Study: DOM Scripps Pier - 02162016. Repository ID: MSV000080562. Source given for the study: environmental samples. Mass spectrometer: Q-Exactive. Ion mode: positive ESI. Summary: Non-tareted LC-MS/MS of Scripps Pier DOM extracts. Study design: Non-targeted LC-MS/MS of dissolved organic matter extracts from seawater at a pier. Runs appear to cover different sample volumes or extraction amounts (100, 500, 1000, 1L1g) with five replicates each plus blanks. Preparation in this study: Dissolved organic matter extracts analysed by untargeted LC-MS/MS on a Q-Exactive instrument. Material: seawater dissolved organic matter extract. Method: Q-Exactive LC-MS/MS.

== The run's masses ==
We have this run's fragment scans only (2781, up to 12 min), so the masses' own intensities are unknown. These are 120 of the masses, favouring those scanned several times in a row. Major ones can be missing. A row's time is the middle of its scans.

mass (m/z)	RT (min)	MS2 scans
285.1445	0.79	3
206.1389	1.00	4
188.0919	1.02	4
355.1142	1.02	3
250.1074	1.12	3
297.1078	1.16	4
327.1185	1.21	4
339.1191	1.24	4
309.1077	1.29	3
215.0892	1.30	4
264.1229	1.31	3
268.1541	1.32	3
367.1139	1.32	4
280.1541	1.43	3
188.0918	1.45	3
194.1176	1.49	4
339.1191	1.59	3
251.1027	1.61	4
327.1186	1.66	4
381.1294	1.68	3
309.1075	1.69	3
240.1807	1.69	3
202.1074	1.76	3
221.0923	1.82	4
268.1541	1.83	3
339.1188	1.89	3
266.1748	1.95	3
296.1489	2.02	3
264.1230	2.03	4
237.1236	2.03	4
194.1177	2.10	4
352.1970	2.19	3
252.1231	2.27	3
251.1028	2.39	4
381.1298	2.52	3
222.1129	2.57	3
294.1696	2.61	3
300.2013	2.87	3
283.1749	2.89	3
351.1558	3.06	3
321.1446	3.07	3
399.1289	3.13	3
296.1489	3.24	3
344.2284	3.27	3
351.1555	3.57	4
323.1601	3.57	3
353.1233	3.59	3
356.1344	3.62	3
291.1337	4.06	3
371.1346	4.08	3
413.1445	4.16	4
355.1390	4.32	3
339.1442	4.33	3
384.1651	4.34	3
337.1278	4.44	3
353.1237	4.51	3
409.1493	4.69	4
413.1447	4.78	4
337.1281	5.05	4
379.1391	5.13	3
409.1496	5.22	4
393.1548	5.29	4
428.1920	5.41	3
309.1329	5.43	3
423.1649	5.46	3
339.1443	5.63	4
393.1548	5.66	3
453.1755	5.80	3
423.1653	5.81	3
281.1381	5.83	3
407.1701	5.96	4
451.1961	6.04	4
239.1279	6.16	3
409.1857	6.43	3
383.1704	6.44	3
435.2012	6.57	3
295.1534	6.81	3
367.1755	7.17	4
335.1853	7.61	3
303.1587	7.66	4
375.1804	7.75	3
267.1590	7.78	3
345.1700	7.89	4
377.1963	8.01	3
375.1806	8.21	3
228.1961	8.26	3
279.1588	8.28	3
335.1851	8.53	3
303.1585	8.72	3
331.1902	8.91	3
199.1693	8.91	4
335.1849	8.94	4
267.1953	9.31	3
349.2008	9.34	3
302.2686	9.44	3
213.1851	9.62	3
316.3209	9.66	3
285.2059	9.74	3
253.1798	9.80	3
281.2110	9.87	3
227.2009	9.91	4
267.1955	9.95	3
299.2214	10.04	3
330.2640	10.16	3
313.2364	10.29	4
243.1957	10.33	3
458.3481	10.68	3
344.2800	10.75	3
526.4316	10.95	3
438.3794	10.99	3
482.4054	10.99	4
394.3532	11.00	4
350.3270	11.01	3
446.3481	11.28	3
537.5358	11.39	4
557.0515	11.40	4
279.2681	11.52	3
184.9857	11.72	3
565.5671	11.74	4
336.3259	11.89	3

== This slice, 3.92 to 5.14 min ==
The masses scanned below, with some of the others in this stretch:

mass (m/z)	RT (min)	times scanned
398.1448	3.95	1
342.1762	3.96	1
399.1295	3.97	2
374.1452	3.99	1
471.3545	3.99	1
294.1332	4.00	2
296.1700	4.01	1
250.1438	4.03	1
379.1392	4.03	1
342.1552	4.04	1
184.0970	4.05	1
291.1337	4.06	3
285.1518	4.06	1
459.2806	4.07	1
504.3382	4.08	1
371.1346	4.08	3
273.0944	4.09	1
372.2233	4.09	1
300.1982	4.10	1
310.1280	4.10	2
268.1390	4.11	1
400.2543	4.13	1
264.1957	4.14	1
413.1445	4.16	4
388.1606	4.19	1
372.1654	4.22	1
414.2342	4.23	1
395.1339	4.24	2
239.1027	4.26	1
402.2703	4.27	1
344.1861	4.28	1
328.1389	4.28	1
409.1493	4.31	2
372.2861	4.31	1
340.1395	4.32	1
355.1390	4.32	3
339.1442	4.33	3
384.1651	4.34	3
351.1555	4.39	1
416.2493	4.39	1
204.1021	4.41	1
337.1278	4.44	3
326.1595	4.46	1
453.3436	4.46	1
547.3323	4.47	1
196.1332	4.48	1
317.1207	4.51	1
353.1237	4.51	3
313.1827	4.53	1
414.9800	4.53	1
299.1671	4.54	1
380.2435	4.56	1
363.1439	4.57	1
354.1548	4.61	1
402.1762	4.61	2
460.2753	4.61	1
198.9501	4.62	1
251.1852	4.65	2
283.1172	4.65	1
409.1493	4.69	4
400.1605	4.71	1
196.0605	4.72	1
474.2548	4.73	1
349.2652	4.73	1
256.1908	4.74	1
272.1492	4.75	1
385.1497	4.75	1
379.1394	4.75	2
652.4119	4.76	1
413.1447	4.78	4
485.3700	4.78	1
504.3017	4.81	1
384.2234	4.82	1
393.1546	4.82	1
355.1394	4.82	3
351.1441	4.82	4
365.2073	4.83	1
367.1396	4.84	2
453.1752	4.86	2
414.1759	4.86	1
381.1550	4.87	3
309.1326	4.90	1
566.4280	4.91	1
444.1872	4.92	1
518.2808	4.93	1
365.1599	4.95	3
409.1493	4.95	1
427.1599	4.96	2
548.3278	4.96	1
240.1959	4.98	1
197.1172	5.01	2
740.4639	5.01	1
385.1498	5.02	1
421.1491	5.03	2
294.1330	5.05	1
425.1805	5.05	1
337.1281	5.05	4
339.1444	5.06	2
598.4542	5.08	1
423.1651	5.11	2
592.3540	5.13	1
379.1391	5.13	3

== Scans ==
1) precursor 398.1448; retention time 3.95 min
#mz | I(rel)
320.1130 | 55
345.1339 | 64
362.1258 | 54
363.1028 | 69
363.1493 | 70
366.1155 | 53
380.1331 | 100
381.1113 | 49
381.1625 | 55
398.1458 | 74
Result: The ion is C18H24NO9+. A better scan would help confirm this.

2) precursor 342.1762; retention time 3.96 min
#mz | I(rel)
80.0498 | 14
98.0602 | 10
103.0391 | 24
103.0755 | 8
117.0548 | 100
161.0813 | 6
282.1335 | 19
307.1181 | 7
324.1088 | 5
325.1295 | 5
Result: Ion formula probably C13H28NO9+.
Peak formulas, by exact mass: 103.0391 C4H7O3+ | 103.0755 C5H11O2+ | 117.0548 C5H9O3+ | 161.0813 C7H13O4+
Chance of each structure for C13H24O9 [M+NH4]+: COC(=O)COCCOCCOCCOCCOCC(=O)O: 27% | none of these: 73%

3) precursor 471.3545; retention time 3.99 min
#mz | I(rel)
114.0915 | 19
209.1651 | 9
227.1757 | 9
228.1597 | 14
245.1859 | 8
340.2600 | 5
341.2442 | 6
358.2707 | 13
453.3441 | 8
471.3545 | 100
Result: Likely NCCCCCC(=O)NCCCCCC(=O)NCCCCCC(=O)NCCCCCC(=O)O (C24H46N4O5, [M+H]+).
Peak formulas, by exact mass: 114.0915 C6H12NO+ (piece *C(=O)CCCCCN) | 209.1651 C12H21N2O+ | 227.1757 C12H23N2O2+ (piece *C(=O)CCCCCNC(=O)CCCCCN) | 228.1597 C12H22NO3+ (piece *CCCCCC(=O)NCCCCCC(=O)O) | 245.1859 C12H25N2O3+ (piece *NCCCCCC(=O)NCCCCCC(=O)O) | 340.2600 C18H34N3O3+ (piece *C(=O)CCCCCNC(=O)CCCCCNC(=O)CCCCCN) | 341.2442 C18H33N2O4+ (piece *CCCCCC(=O)NCCCCCC(=O)NCCCCCC(=O)O) | 358.2707 C18H36N3O4+ (piece *NCCCCCC(=O)NCCCCCC(=O)NCCCCCC(=O)O) | 453.3441 C24H45N4O4+ (H2O lost) | 471.3545 C24H47N4O5+ precursor
Chance of each structure for C24H46N4O5 [M+H]+: NCCCCCC(=O)NCCCCCC(=O)NCCCCCC(=O)NCCCCCC(=O)O: 76% | none of these: 24%

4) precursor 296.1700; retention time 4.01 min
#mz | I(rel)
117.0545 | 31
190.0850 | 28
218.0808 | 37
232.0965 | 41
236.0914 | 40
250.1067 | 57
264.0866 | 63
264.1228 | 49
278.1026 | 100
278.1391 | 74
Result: Low-mass fragments fit 117.0545 C5H9O3+.

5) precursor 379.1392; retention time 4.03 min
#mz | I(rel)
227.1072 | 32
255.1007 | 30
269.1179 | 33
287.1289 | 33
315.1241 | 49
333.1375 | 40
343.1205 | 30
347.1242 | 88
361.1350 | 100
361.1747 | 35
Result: Precursor loses CH2O2 + H2O to 315.1241.

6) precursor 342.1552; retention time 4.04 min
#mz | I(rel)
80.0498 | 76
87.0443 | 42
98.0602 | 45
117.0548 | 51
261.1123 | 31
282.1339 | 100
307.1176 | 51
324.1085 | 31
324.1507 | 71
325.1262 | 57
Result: Precursor loses H2O + NH3 to 307.1176, C2H4O2 to 282.1339. Low-mass fragments fit 117.0548 C5H9O3+, 98.0602 C5H8NO+, 87.0443 C4H7O2+, 80.0498 C5H6N+.

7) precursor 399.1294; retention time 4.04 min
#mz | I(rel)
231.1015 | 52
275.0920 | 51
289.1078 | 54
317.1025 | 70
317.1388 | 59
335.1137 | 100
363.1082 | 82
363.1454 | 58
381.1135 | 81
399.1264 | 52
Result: Reads as calcium adduct ion (CaC15H28O8Na+).

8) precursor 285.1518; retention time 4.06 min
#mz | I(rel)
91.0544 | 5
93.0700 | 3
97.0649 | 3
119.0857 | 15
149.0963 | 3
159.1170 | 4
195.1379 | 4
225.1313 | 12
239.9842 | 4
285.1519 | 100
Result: Ion formula probably C15H25O3S+.
Peak formulas, by exact mass: 91.0544 C7H7+ | 93.0700 C7H9+ | 97.0649 C6H9O+ | 119.0857 C9H11+ | 149.0963 C10H13O+ | 159.1170 C12H15+ | 195.1379 C12H19O2+ (C3H6OS lost) | 225.1313 C13H21OS+ (C2H4O2 lost) | 285.1519 C15H25O3S+ precursor

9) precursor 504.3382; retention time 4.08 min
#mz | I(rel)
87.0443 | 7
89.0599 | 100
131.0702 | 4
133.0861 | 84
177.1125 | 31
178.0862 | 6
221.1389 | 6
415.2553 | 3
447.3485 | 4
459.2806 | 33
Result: Tentatively CCOCCOCCOCCOCCOCCOCCOCCOCCOCCOCCO (C22H46O11, [M+NH4]+).
Peak formulas, by exact mass: 87.0443 C4H7O2+ | 89.0599 C4H9O2+ | 133.0861 C6H13O3+ | 177.1125 C8H17O4+ | 178.0862 C10H12NO2+ | 221.1389 C10H21O5+ | 459.2806 C20H43O11+ (C2H7N lost)
Chance of each structure for C22H46O11 [M+NH4]+: CCOCCOCCOCCOCCOCCOCCOCCOCCOCCOCCO: 64% | OCCOCCOCCOCCOCCCCOCCOCCOCCOCCOCCO: 3% | none of these: 33%

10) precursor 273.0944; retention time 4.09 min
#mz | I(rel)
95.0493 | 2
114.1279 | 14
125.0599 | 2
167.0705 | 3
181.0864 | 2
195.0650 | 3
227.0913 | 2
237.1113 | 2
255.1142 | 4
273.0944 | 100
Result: Likely formula C10H18O7 ([M+Na]+, ion C10H18NaO7+). Another ion of the same compound would help confirm this.
Peak formulas, by exact mass: 95.0493 C6H7O+ | 125.0599 C7H9O2+ | 167.0705 C9H11O3+ | 181.0864 C10H13O3+ | 195.0650 C10H11O4+ | 273.0944 C10H18NaO7+ precursor

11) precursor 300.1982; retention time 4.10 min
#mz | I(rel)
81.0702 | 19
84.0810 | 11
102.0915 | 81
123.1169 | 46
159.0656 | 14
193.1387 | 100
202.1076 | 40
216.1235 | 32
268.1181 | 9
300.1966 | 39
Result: Low-mass fragments fit 123.1169 C9H15+, 102.0915 C5H12NO+, 84.0810 C5H10N+, 81.0702 C6H9+.

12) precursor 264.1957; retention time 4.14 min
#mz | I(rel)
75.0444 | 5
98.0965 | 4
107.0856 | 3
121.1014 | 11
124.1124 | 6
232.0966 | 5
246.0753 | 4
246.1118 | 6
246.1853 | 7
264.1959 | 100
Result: Ion formula probably C16H26NO2+.
Peak formulas, by exact mass: 75.0444 C3H7O2+ | 98.0965 C6H12N+ | 107.0856 C8H11+ | 121.1014 C9H13+ | 124.1124 C8H14N+ | 246.1853 C16H24NO+ (H2O lost) | 264.1959 C16H26NO2+ precursor

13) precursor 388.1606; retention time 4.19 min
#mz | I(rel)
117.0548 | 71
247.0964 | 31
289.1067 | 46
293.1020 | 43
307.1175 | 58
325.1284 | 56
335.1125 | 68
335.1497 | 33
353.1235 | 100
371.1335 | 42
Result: Likely formula C17H22O9 ([M+NH4]+, ion C17H26NO9+).
Peak formulas, by exact mass: 117.0548 C5H9O3+ | 247.0964 C14H15O4+ | 289.1067 C16H17O5+ | 293.1020 C15H17O6+ | 307.1175 C16H19O6+ | 325.1284 C16H21O7+ (CH5NO2 lost) | 335.1125 C17H19O7+ (2 H2O + NH3 lost) | 353.1235 C17H21O8+ (H2O + NH3 lost) | 371.1335 C17H23O9+ (NH3 lost)

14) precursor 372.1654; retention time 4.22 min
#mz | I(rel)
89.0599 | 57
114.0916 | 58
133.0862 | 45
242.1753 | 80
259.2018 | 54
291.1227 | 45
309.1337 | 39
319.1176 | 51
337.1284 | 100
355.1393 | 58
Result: The ion is C17H26NO8+.
Peak formulas, by exact mass: 89.0599 C4H9O2+ | 133.0862 C6H13O3+ | 242.1753 C13H24NO3+ | 291.1227 C16H19O5+ | 309.1337 C16H21O6+ (CH5NO2 lost) | 319.1176 C17H19O6+ (2 H2O + NH3 lost) | 337.1284 C17H21O7+ (H2O + NH3 lost) | 355.1393 C17H23O8+ (NH3 lost)

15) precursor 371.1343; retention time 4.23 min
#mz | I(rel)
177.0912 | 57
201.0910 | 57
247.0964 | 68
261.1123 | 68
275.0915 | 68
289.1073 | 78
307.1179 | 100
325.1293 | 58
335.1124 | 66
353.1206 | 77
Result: Likely formula C17H22O9 ([M+H]+, ion C17H23O9+).
Peak formulas, by exact mass: 177.0912 C11H13O2+ | 201.0910 C13H13O2+ | 247.0964 C14H15O4+ | 261.1123 C15H17O4+ | 275.0915 C15H15O5+ | 289.1073 C16H17O5+ | 307.1179 C16H19O6+ (CH2O2 + H2O lost) | 325.1293 C16H21O7+ (CH2O2 lost) | 335.1124 C17H19O7+ (2 H2O lost)

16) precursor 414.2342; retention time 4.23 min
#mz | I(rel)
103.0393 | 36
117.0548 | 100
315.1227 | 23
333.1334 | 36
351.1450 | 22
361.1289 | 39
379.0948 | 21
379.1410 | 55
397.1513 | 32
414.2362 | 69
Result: Low-mass fragments fit 117.0548 C5H9O3+, 103.0393 C4H7O3+.

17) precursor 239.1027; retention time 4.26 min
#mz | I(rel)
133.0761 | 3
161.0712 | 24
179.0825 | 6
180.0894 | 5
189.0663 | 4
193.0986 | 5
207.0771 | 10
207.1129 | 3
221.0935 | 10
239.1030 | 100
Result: Likely formula C11H14N2O4 ([M+H]+, ion C11H15N2O4+).
Peak formulas, by exact mass: 133.0761 C8H9N2+ | 161.0712 C9H9N2O+ (C2H6O3 lost) | 179.0825 C9H11N2O2+ (C2H4O2 lost) | 180.0894 C9H12N2O2+• | 189.0663 C10H9N2O2+ | 207.0771 C10H11N2O3+ (CH4O lost) | 239.1030 C11H15N2O4+ precursor
Chance of each structure for C11H14N2O4 [M+H]+: 3-[5-(3-methoxy-3-oxopropyl)pyrazin-2-yl]propanoic acid, COC(=O)CCc1cnc(CCC(=O)O)cn1: 17% | none of these: 83%

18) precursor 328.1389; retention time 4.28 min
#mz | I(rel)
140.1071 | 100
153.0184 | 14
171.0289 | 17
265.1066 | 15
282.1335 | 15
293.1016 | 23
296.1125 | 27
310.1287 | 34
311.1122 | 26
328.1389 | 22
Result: The ion is C15H22NO7+.
Peak formulas, by exact mass: 140.1071 C8H14NO+ | 153.0184 C7H5O4+ | 171.0289 C7H7O5+ | 265.1066 C14H17O5+ (CH5NO2 lost) | 282.1335 C14H20NO5+ (CH2O2 lost) | 293.1016 C15H17O6+ (H2O + NH3 lost) | 296.1125 C14H18NO6+ (CH4O lost) | 310.1287 C15H20NO6+ (H2O lost) | 311.1122 C15H19O7+ (NH3 lost) | 328.1389 C15H22NO7+ precursor

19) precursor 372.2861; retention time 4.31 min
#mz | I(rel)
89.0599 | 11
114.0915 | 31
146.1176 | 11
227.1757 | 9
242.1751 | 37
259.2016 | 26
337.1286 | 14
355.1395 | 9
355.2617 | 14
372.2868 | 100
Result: Likely formula C19H37N3O4 ([M+H]+, ion C19H38N3O4+).
Peak formulas, by exact mass: 114.0915 C6H12NO+ | 146.1176 C7H16NO2+ | 227.1757 C12H23N2O2+ | 242.1751 C13H24NO3+ | 259.2016 C13H27N2O3+ | 372.2868 C19H38N3O4+ precursor
Chance of each structure for C19H37N3O4 [M+H]+: COC(=O)CCCCCNC(=O)CCCCCNC(=O)CCCCCN (in silico): 17% | none of these: 83%

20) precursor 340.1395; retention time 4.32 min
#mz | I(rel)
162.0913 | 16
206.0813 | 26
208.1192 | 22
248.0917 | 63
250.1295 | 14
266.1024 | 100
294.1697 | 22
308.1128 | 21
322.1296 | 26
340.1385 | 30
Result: The ion is C16H22NO7+.
Peak formulas, by exact mass: 162.0913 C10H12NO+ | 206.0813 C11H12NO3+ | 248.0917 C13H14NO4+ (C3H8O3 lost) | 266.1024 C13H16NO5+ (C3H6O2 lost) | 308.1128 C15H18NO6+ (CH4O lost) | 322.1296 C16H20NO6+ (H2O lost) | 340.1385 C16H22NO7+ precursor

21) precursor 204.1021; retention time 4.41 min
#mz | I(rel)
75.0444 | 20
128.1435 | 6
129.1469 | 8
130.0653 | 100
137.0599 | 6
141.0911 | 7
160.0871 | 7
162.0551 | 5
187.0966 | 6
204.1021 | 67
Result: The ion is C12H14NO2+.
Peak formulas, by exact mass: 75.0444 C3H7O2+ | 130.0653 C9H8N+ (C3H6O2 lost) | 137.0599 C8H9O2+ (C4H5N lost) | 162.0551 C9H8NO2+ (C3H6 lost) | 204.1021 C12H14NO2+ precursor

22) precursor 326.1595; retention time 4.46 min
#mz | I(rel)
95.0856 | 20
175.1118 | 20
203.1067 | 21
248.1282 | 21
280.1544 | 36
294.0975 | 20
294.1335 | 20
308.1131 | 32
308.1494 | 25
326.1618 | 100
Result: The ion is C16H24NO6+.
Peak formulas, by exact mass: 95.0856 C7H11+ | 175.1118 C12H15O+ | 203.1067 C13H15O2+ | 248.1282 C14H18NO3+ (C2H6O3 lost) | 280.1544 C15H22NO4+ (CH2O2 lost) | 294.1335 C15H20NO5+ (CH4O lost) | 308.1494 C16H22NO5+ (H2O lost) | 326.1618 C16H24NO6+ precursor

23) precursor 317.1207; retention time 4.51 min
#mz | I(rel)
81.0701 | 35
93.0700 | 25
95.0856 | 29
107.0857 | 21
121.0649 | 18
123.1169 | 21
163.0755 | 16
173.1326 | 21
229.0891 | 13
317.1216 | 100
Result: Candidate ion formulas, none certain: C18H21O3S+, score 0.67; C12H22NaO8+, score 0.20. Under C18H21O3S+: fragments: 229.0891 C11H17O3S+, 173.1326 C13H17+, 163.0755 C10H11O2+, 123.1169 C9H15+, 121.0649 C8H9O+, 107.0857 C8H11+, 95.0856 C7H11+, 93.0700 C7H9+, 81.0701 C6H9+.

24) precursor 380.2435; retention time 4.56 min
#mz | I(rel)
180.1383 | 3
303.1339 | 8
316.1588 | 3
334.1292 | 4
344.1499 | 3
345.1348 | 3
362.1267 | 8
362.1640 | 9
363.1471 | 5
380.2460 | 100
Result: Reads as calcium adduct ion (CaC16H37N4O2Na+).

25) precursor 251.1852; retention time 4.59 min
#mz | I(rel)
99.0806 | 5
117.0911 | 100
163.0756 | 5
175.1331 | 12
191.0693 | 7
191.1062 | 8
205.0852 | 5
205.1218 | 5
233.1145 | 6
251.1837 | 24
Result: Likely formula C12H26O5 ([M+H]+, ion C12H27O5+).
Peak formulas, by exact mass: 99.0806 C6H11O+ | 117.0911 C6H13O2+ | 175.1331 C9H19O3+ (C3H8O2 lost) | 251.1837 C12H27O5+ precursor

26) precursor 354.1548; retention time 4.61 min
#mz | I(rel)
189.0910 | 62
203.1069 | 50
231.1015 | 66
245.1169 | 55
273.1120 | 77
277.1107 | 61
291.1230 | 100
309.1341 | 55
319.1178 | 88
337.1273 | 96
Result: Likely formula C17H20O7 ([M+NH4]+, ion C17H24NO7+).
Peak formulas, by exact mass: 189.0910 C12H13O2+ | 203.1069 C13H15O2+ | 231.1015 C14H15O3+ | 245.1169 C15H17O3+ | 273.1120 C16H17O4+ | 291.1230 C16H19O5+ (CH5NO2 lost) | 309.1341 C16H21O6+ (CH3NO lost) | 319.1178 C17H19O6+ (H2O + NH3 lost)

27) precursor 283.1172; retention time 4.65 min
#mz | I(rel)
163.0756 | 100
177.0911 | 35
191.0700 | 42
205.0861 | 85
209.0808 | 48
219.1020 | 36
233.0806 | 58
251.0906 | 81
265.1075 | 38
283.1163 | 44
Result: The ion is C14H19O6+.
Peak formulas, by exact mass: 163.0756 C10H11O2+ | 177.0911 C11H13O2+ | 191.0700 C11H11O3+ (C3H8O3 lost) | 205.0861 C12H13O3+ (C2H6O3 lost) | 209.0808 C11H13O4+ (C3H6O2 lost) | 219.1020 C13H15O3+ (CH2O2 + H2O lost) | 233.0806 C13H13O4+ | 265.1075 C14H17O5+ (H2O lost) | 283.1163 C14H19O6+ precursor

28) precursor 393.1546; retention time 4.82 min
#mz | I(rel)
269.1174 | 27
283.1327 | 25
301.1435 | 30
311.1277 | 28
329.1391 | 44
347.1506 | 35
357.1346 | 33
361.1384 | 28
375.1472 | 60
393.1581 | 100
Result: Precursor loses 2 H2O to 357.1346, CH2O2 to 347.1506, CH2O2 + H2O to 329.1391.

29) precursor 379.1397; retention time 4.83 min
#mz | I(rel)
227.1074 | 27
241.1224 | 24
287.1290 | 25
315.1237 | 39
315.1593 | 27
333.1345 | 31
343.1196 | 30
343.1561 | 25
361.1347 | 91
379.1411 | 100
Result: The ion is C19H23O8+.
Peak formulas, by exact mass: 227.1074 C15H15O2+ | 241.1224 C16H17O2+ | 287.1290 C17H19O4+ (C2H4O4 lost) | 315.1237 C18H19O5+ (CH2O2 + H2O lost) | 333.1345 C18H21O6+ (CH2O2 lost) | 379.1411 C19H23O8+ precursor

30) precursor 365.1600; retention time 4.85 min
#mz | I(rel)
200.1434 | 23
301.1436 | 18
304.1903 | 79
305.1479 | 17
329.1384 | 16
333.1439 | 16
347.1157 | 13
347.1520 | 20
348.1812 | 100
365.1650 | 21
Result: The ion is C19H25O7+. A better scan would help confirm this.

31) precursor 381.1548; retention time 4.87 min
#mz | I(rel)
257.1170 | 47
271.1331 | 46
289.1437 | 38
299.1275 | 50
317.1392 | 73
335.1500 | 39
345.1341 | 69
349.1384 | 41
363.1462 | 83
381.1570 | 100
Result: Likely formula C19H24O8 ([M+H]+, ion C19H25O8+).
Peak formulas, by exact mass: 257.1170 C16H17O3+ | 271.1331 C17H19O3+ | 289.1437 C17H21O4+ (C2H4O4 lost) | 299.1275 C18H19O4+ | 317.1392 C18H21O5+ (CH2O2 + H2O lost) | 335.1500 C18H23O6+ (CH2O2 lost) | 345.1341 C19H21O6+ (2 H2O lost) | 381.1570 C19H25O8+ precursor

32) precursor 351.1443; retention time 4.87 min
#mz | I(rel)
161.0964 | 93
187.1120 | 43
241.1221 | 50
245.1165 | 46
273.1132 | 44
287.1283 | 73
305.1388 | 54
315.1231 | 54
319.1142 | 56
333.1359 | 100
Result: Precursor loses 2 H2O to 315.1231, CH2O2 to 305.1388, CH2O2 + H2O to 287.1283.

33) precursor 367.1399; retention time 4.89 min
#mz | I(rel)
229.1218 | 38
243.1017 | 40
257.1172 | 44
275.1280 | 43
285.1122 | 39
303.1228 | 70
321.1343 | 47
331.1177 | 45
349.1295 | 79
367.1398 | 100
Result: Likely formula C18H22O8 ([M+H]+, ion C18H23O8+).
Peak formulas, by exact mass: 229.1218 C15H17O2+ | 243.1017 C15H15O3+ | 257.1172 C16H17O3+ | 275.1280 C16H19O4+ (C2H4O4 lost) | 285.1122 C17H17O4+ | 303.1228 C17H19O5+ (CH2O2 + H2O lost) | 321.1343 C17H21O6+ (CH2O2 lost) | 331.1177 C18H19O6+ (2 H2O lost) | 349.1295 C18H21O7+ (H2O lost) | 367.1398 C18H23O8+ precursor

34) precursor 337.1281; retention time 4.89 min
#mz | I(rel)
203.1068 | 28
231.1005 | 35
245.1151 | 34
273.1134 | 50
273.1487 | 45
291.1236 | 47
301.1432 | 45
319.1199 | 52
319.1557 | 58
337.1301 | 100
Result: The ion is C17H21O7+.
Peak formulas, by exact mass: 203.1068 C13H15O2+ | 273.1134 C16H17O4+ (CH2O2 + H2O lost) | 291.1236 C16H19O5+ (CH2O2 lost) | 337.1301 C17H21O7+ precursor

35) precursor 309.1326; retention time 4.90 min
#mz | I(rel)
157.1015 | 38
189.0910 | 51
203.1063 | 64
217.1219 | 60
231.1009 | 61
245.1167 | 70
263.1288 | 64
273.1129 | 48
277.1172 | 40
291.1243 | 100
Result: Precursor loses 2 H2O to 273.1129, CH2O2 + H2O to 245.1167. Low-mass fragments fit 157.1015 C12H13+.

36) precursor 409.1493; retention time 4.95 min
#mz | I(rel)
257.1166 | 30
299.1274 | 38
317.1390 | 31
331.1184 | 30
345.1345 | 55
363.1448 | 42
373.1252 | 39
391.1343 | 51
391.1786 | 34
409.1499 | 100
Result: Tentatively Eurycomanone, C=C1C(O)C2(O)OCC34C(CC5C(C)=CC(=O)C(O)C5(C)C23)OC(=O)C(O)C14O or a related isomer (C20H24O9, [M+H]+).
Peak formulas, by exact mass: 257.1166 C16H17O3+ | 299.1274 C18H19O4+ | 317.1390 C18H21O5+ (C2H4O4 lost) | 331.1184 C18H19O6+ (C2H6O3 lost) | 345.1345 C19H21O6+ (CH2O2 + H2O lost) | 363.1448 C19H23O7+ (CH2O2 lost) | 409.1499 C20H25O9+ precursor
Chance of each structure for C20H24O9 [M+H]+: Eurycomanone, C=C1C(O)C2(O)OCC34C(CC5C(C)=CC(=O)C(O)C5(C)C23)OC(=O)C(O)C14O: 19% | CC1C(=O)OC2C(O)C34C5CC(C(C)(C)C)C36CC(=O)OC6OC4(C(=O)O5)C12O: 9% | CC1=CC(=O)C(O)C2(C)C1CC1OC(=O)C(O)C3(O)C(C)C4(O)C(=O)OCC13C42: 7% | none of these: 65%

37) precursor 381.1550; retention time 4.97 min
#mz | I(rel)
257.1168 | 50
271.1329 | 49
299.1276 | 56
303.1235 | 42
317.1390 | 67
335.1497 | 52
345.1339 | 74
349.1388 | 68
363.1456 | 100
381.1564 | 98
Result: Likely formula C19H24O8 ([M+H]+, ion C19H25O8+).
Peak formulas, by exact mass: 257.1168 C16H17O3+ | 271.1329 C17H19O3+ | 299.1276 C18H19O4+ | 303.1235 C17H19O5+ (C2H6O3 lost) | 317.1390 C18H21O5+ (CH2O2 + H2O lost) | 335.1497 C18H23O6+ (CH2O2 lost) | 345.1339 C19H21O6+ (2 H2O lost) | 381.1564 C19H25O8+ precursor

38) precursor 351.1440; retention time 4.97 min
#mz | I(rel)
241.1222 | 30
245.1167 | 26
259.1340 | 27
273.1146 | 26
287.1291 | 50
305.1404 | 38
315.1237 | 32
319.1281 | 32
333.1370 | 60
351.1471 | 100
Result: Precursor loses 2 H2O to 315.1237, CH2O2 + H2O to 287.1291.

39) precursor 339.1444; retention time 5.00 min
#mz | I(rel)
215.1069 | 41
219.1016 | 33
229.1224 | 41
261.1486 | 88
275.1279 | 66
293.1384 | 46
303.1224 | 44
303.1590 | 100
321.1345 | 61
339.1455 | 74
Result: Likely formula C17H22O7 ([M+H]+, ion C17H23O7+).
Peak formulas, by exact mass: 215.1069 C14H15O2+ | 219.1016 C13H15O3+ | 229.1224 C15H17O2+ | 261.1486 C16H21O3+ (CH2O4 lost) | 275.1279 C16H19O4+ (CH2O2 + H2O lost) | 293.1384 C16H21O5+ (CH2O2 lost) | 303.1224 C17H19O5+ (2 H2O lost) | 321.1345 C17H21O6+ (H2O lost) | 339.1455 C17H23O7+ precursor

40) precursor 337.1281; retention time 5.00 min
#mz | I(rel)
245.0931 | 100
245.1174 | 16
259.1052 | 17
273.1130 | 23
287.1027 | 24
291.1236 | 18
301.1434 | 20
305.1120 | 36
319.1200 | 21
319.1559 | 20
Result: Precursor loses CH2O2 to 291.1236, CH2O2 + H2O to 273.1130.

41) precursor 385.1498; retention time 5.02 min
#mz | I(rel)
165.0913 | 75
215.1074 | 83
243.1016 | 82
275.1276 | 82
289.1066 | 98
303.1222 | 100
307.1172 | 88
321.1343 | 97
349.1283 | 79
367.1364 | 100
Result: Likely formula C18H24O9 ([M+H]+, ion C18H25O9+).
Peak formulas, by exact mass: 165.0913 C10H13O2+ | 215.1074 C14H15O2+ | 243.1016 C15H15O3+ | 275.1276 C16H19O4+ | 289.1066 C16H17O5+ | 303.1222 C17H19O5+ | 307.1172 C16H19O6+ (C2H6O3 lost) | 321.1343 C17H21O6+ (CH2O2 + H2O lost) | 349.1283 C18H21O7+ (2 H2O lost)

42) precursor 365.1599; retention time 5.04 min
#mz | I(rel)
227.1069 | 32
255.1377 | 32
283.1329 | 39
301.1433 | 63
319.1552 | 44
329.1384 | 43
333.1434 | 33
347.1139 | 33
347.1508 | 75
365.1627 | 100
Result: Precursor loses H2O to 347.1508, 2 H2O to 329.1384, CH2O2 to 319.1552, CH2O2 + H2O to 301.1433.

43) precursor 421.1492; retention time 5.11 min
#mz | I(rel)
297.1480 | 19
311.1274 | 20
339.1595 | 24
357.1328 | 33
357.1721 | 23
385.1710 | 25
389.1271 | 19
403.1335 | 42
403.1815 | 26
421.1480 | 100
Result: The ion is C21H25O9+. A better scan would help confirm this.
Peak formulas, by exact mass: 297.1480 C19H21O3+ | 311.1274 C19H19O4+ | 357.1328 C20H21O6+ (CH2O2 + H2O lost) | 421.1480 C21H25O9+ precursor

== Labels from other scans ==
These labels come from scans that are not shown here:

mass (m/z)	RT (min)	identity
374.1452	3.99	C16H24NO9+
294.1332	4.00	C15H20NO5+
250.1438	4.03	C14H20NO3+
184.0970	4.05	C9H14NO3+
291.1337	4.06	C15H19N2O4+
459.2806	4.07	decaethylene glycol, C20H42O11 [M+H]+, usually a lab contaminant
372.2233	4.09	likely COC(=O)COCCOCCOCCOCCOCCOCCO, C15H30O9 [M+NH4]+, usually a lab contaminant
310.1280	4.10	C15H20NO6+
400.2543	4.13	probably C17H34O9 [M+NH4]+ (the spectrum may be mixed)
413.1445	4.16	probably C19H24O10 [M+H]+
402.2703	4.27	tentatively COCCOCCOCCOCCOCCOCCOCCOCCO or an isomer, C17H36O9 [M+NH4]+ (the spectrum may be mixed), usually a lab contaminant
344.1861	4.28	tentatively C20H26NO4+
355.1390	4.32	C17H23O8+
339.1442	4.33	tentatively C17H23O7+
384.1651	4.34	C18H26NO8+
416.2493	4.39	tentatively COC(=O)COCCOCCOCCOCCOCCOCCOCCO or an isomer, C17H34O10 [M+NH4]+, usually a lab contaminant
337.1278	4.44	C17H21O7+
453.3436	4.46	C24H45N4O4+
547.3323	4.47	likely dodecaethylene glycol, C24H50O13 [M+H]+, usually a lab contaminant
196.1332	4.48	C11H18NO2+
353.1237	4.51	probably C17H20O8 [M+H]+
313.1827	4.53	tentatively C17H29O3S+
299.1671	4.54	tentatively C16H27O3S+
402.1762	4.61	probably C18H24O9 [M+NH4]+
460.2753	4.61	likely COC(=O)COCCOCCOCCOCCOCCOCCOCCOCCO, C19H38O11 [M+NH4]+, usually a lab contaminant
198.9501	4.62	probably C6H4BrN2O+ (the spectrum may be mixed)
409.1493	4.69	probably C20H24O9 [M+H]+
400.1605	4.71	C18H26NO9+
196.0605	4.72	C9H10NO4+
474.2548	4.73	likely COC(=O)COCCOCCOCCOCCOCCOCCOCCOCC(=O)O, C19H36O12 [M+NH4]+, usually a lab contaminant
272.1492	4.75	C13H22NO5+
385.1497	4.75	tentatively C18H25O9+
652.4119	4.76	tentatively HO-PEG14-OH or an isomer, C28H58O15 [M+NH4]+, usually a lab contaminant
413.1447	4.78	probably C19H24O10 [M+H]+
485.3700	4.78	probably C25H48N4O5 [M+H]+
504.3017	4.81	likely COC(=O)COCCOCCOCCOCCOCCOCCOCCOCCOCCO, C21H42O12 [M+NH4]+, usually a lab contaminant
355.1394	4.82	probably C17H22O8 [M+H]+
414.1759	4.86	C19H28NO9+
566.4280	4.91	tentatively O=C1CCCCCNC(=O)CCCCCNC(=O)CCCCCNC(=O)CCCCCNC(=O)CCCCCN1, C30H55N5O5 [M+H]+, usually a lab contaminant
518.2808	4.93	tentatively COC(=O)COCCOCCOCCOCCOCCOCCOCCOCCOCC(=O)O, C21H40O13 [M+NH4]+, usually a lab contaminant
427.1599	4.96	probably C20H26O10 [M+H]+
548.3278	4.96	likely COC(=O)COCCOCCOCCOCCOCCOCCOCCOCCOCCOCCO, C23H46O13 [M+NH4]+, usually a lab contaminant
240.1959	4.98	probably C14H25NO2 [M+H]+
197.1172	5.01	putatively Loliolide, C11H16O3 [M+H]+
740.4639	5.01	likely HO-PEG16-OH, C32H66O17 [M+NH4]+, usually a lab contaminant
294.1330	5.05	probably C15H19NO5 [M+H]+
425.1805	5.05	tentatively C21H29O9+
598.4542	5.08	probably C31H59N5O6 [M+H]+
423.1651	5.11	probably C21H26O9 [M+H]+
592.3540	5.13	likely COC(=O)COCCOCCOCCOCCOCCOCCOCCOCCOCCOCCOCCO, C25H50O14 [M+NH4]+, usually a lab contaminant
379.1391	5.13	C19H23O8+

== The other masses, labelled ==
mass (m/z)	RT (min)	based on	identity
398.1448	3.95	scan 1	probably C18H24NO9+
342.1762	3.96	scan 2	tentatively C13H28NO9+
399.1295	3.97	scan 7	probably a calcium adduct ion
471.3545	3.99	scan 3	likely NCCCCCC(=O)NCCCCCC(=O)NCCCCCC(=O)NCCCCCC(=O)O, C24H46N4O5 [M+H]+, usually a lab contaminant
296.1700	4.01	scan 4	unknown
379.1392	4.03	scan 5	unknown
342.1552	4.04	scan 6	unknown
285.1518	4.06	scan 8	tentatively C15H25O3S+
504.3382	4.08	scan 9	tentatively CCOCCOCCOCCOCCOCCOCCOCCOCCOCCOCCO, C22H46O11 [M+NH4]+, usually a lab contaminant
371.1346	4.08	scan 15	probably C17H22O9 [M+H]+
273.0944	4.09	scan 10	probably C10H18O7 [M+Na]+
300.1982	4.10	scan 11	unknown
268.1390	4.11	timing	probably [M+NH4]+ of the molecule that gives 273.0944 (C10H18O7)
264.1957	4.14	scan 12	tentatively C16H26NO2+
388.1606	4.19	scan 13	probably C17H22O9 [M+NH4]+
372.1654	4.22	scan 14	C17H26NO8+
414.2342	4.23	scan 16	unknown
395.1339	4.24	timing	probably [M+H-H2O]+ of the molecule that gives 413.1445 (C19H24O10)
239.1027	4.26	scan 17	probably C11H14N2O4 [M+H]+
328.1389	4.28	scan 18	C15H22NO7+
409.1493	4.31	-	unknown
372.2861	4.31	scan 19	probably C19H37N3O4 [M+H]+
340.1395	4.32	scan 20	C16H22NO7+
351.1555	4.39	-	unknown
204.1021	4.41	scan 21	C12H14NO2+
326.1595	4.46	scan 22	C16H24NO6+
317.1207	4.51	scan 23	unknown
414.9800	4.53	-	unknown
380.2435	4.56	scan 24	probably a calcium adduct ion
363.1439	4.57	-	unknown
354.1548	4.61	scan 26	probably C17H20O7 [M+NH4]+
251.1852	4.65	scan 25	probably C12H26O5 [M+H]+
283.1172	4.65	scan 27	C14H19O6+
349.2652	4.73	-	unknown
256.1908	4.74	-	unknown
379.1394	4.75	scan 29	C19H23O8+
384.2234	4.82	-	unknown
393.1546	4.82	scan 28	unknown
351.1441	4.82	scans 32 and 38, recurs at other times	unknown (perhaps background, or a peak's tail)
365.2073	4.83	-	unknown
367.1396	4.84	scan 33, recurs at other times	probably C18H22O8 [M+H]+ (perhaps background, or a peak's tail)
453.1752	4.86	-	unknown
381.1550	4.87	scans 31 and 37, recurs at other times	probably C19H24O8 [M+H]+ (perhaps background, or a peak's tail)
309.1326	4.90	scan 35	unknown
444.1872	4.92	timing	probably [M+NH4]+ of the molecule that gives 427.1599 (C20H26O10)
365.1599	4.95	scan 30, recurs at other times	probably C19H25O7+ (perhaps background, or a peak's tail)
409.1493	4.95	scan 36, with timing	tentatively Eurycomanone or an isomer, C20H24O9 [M+H]+, though it may just be [M+H-H2O]+ of the molecule that gives 427.1599 (C20H26O10)
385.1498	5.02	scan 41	probably C18H24O9 [M+H]+
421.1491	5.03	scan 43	probably C21H25O9+
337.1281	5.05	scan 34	C17H21O7+
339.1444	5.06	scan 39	probably C17H22O7 [M+H]+

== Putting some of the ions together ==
- At 4.09 min, 2 masses probably come from one molecule, C10H18O7: 273.0944 [M+Na]+ and 268.1390 [M+NH4]+.
- At 4.16 min, 2 masses probably come from one molecule, C19H24O10: 413.1445 [M+H]+ and 395.1339 [M+H-H2O]+.
- At 4.96 min, 2 masses probably come from one molecule, C20H26O10: 427.1599 [M+H]+ and 444.1872 [M+NH4]+.